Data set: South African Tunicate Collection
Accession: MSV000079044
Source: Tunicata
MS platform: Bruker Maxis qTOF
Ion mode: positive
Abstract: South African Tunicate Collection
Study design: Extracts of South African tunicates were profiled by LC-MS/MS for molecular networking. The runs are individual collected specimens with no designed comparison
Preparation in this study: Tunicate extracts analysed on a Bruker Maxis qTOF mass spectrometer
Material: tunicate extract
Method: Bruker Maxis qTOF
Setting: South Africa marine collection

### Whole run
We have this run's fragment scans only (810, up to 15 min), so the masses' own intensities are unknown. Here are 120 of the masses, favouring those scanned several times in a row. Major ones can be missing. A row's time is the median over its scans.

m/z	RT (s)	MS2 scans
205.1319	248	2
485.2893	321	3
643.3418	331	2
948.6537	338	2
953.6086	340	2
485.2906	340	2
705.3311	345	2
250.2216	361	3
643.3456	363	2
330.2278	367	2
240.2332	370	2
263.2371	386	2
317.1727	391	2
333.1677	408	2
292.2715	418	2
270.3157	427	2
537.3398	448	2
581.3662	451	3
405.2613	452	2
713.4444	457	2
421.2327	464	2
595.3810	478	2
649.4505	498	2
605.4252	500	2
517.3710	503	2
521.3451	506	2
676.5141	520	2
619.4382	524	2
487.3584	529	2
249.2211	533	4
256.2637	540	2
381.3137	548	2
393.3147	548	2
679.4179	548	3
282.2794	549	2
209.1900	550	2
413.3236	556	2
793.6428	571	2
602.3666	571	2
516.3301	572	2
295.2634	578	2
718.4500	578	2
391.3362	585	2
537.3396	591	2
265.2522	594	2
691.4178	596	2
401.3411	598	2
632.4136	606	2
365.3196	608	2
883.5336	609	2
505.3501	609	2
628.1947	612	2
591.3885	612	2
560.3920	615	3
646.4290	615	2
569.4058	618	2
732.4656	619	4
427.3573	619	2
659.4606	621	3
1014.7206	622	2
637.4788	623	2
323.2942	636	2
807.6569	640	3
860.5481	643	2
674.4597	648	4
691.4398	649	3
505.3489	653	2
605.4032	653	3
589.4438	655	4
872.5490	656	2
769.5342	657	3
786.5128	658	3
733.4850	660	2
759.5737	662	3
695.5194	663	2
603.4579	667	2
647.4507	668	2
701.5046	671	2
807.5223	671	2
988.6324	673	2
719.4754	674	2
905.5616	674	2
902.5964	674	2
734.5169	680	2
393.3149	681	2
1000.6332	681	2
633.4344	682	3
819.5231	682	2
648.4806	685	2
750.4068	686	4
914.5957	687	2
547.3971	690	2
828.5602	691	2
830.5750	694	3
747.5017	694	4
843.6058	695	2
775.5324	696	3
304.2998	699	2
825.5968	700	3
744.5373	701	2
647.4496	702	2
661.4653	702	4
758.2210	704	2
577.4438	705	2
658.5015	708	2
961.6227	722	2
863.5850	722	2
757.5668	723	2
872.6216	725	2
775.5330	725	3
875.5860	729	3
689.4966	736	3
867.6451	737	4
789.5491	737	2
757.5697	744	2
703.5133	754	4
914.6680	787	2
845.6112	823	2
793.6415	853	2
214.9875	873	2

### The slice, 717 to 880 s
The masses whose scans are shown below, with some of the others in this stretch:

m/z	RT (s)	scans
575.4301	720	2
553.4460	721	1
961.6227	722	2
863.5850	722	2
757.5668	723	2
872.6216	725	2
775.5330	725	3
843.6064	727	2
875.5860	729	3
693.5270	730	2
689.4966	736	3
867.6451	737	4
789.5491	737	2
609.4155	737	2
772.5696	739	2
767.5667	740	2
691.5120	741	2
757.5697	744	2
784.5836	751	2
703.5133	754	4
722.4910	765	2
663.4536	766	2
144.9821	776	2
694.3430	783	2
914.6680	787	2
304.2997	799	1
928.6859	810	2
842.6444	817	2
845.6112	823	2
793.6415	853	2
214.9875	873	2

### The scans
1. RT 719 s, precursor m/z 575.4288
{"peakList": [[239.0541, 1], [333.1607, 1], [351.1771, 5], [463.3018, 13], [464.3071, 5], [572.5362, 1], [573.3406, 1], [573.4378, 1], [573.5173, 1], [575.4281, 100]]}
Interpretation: Likely formula C33H60O6 ([M+Na]+, ion C33H60NaO6+). A better scan would help confirm this.
Structure candidates for C33H60O6 [M+Na]+, most likely first: 0.22 tris(2-ethylhexyl) cyclohexane-1,2,4-tricarboxylate, CCCCC(CC)COC(=O)C1CCC(C(=O)OCC(CC)CCCC)C(C(=O)OCC(CC)CCCC)C1; 0.07 tris(2-ethylhexyl) cyclohexane-1,3,5-tricarboxylate, CCCCC(CC)COC(=O)C1CC(C(=O)OCC(CC)CCCC)CC(C(=O)OCC(CC)CCCC)C1; 0.03 tris(2-ethylhexyl) cyclohexane-1,2,3-tricarboxylate, CCCCC(CC)COC(=O)C1CCCC(C(=O)OCC(CC)CCCC)C1C(=O)OCC(CC)CCCC; 0.68 other
Fragment ions: 351.1771 C17H28NaO6+; 463.3018 C25H44NaO6+ loss of C8H16; 575.4281 precursor

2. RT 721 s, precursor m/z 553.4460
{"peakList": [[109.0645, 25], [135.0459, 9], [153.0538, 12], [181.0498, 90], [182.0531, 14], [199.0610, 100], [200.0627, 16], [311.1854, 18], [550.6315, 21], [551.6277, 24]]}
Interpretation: Appears at about the same time as scan 1, and together they fit one molecule, C33H60O6, as [M+Na]+ there and [M+H]+ here. The ion is then C33H61O6+.
Structure candidates for C33H60O6 [M+H]+, most likely first: 0.18 tris(2-ethylhexyl) cyclohexane-1,2,4-tricarboxylate, CCCCC(CC)COC(=O)C1CCC(C(=O)OCC(CC)CCCC)C(C(=O)OCC(CC)CCCC)C1; 0.13 tris(2-ethylhexyl) cyclohexane-1,2,3-tricarboxylate, CCCCC(CC)COC(=O)C1CCCC(C(=O)OCC(CC)CCCC)C1C(=O)OCC(CC)CCCC; 0.06 trioctyl cyclohexane-1,3,5-tricarboxylate, CCCCCCCCOC(=O)C1CC(C(=O)OCCCCCCCC)CC(C(=O)OCCCCCCCC)C1; 0.04 tris(2-ethylhexyl) cyclohexane-1,3,5-tricarboxylate, CCCCC(CC)COC(=O)C1CC(C(=O)OCC(CC)CCCC)CC(C(=O)OCC(CC)CCCC)C1; 0.03 tris(6-methylheptyl) cyclohexane-1,3,5-tricarboxylate, CC(C)CCCCCOC(=O)C1CC(C(=O)OCCCCCC(C)C)CC(C(=O)OCCCCCC(C)C)C1; 0.56 other
Fragment ions: 109.0645 C7H9O+; 153.0538 C8H9O3+; 181.0498 C9H9O4+; 199.0610 C9H11O5+; 311.1854 C17H27O5+

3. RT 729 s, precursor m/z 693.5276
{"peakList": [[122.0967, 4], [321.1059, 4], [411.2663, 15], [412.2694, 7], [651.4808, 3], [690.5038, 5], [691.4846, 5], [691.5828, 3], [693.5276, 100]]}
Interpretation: Neutral losses: C3H6 to 651.4808. Small ions: 122.0967 C8H12N+.

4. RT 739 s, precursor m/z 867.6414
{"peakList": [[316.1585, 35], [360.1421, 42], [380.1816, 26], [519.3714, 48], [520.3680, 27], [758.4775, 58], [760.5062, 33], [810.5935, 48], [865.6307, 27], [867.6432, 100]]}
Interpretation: No annotation.

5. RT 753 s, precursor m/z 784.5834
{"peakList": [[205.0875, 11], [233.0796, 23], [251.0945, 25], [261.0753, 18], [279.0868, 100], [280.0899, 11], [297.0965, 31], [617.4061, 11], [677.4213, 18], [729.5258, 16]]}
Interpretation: Ion formula probably C44H83NO8P+. A better scan would help confirm this.

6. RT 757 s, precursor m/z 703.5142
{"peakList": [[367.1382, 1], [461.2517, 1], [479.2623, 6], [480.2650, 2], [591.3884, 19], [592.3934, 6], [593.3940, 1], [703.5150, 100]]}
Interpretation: Ranked ion formulas (unconfirmed): C42H71O8+, score 0.51. If right, neutral C42H70O8, [M+H]+. Under C42H71O8+: fragment formulas: 591.3884 C34H55O8+, 479.2623 C26H39O8+, 461.2517 C26H37O7+, 367.1382 C18H23O8+.

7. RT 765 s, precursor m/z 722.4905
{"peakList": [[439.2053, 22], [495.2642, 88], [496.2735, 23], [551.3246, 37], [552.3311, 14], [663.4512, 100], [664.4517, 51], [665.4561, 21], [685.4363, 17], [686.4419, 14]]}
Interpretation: Ion formula probably C44H69NO5P+.
Fragment ions: 439.2053 C26H32O4P+; 495.2642 C30H40O4P+; 663.4512 C42H64O4P+ loss of C2H5NO; 664.4517 C41H63NO4P+ loss of C3H6O

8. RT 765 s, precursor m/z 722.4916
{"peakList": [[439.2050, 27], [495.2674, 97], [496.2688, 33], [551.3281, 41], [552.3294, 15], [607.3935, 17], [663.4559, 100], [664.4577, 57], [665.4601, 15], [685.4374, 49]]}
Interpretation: Ion formula probably C44H69NO5P+.
Fragment ions: 439.2050 C26H32O4P+; 495.2674 C30H40O4P+; 551.3281 C34H48O4P+ loss of C10H21NO; 607.3935 C38H56O4P+ loss of C6H13NO; 663.4559 C42H64O4P+ loss of C2H5NO

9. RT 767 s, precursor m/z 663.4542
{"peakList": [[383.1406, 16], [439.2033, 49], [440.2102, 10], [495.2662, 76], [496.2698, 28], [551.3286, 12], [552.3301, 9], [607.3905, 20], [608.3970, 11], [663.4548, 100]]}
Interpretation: [M+H]+, C42H63O4P, CC(C)(C)c1ccc(OP(=O)(Oc2ccc(C(C)(C)C)cc2C(C)(C)C)Oc2ccc(C(C)(C)C)cc2C(C)(C)C)c(C(C)(C)C)c1, Tris(2,4-di-tert-butylphenyl)phosphate [level 2]. Class: Organic acids and derivatives > Organic phosphoric acids and derivatives.
Fragment ions: 383.1406 C22H24O4P+; 439.2033 C26H32O4P+; 495.2662 C30H40O4P+ loss of C12H24; 551.3286 C34H48O4P+ loss of C8H16; 607.3905 C38H56O4P+ loss of C4H8; 663.4548 precursor

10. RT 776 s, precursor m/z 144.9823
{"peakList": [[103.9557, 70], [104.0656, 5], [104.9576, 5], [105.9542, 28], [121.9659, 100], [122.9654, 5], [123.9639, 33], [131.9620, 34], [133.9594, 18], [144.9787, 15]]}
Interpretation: Reads as inorganic or metal-containing ion.

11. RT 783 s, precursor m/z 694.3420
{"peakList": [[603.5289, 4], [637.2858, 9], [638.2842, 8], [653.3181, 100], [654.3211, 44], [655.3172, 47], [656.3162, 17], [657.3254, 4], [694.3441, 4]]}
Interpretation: Ranked ion formulas (unconfirmed): C35H52NO13+, score 0.15.

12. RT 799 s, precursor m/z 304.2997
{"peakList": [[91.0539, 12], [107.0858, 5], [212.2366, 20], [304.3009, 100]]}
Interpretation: Composition C21H38N+; not identified further. Likely class: Benzene and substituted derivatives.
Fragment ions: 91.0539 C7H7+; 107.0858 C8H11+ loss of C13H27N; 212.2366 C14H30N+ loss of C7H8; 304.3009 precursor

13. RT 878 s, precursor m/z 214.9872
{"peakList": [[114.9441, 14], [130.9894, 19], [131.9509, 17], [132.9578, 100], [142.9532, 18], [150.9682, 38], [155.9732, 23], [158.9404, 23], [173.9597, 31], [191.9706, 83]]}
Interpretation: Reads as inorganic or metal-containing ion.

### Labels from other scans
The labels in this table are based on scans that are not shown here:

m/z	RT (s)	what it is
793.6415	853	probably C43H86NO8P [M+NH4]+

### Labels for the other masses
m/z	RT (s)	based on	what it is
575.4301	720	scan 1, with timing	probably [M+Na]+ of the molecule that gives 553.4460 (C33H60O6)
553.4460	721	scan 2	probably C33H60O6 [M+H]+
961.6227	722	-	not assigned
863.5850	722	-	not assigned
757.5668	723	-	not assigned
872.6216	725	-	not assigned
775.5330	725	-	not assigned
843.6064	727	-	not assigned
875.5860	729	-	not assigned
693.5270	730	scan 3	not assigned
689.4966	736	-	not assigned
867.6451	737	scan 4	not assigned
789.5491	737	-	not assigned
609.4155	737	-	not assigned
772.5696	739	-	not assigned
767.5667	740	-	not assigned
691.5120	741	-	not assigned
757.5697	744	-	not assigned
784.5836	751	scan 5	tentatively C44H83NO8P+
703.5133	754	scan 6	not assigned
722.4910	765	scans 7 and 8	tentatively C44H69NO5P+
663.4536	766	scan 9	putatively Tris(2,4-di-tert-butylphenyl)phosphate, C42H63O4P [M+H]+, usually a lab contaminant
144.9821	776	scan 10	probably an inorganic or metal-containing ion
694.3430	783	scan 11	not assigned
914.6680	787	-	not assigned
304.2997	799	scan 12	C21H38N+
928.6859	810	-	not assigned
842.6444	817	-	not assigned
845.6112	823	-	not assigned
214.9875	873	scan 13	probably an inorganic or metal-containing ion

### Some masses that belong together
- At 721 s, 2 masses probably come from one molecule, C33H60O6: 553.4460 [M+H]+ and 575.4301 [M+Na]+.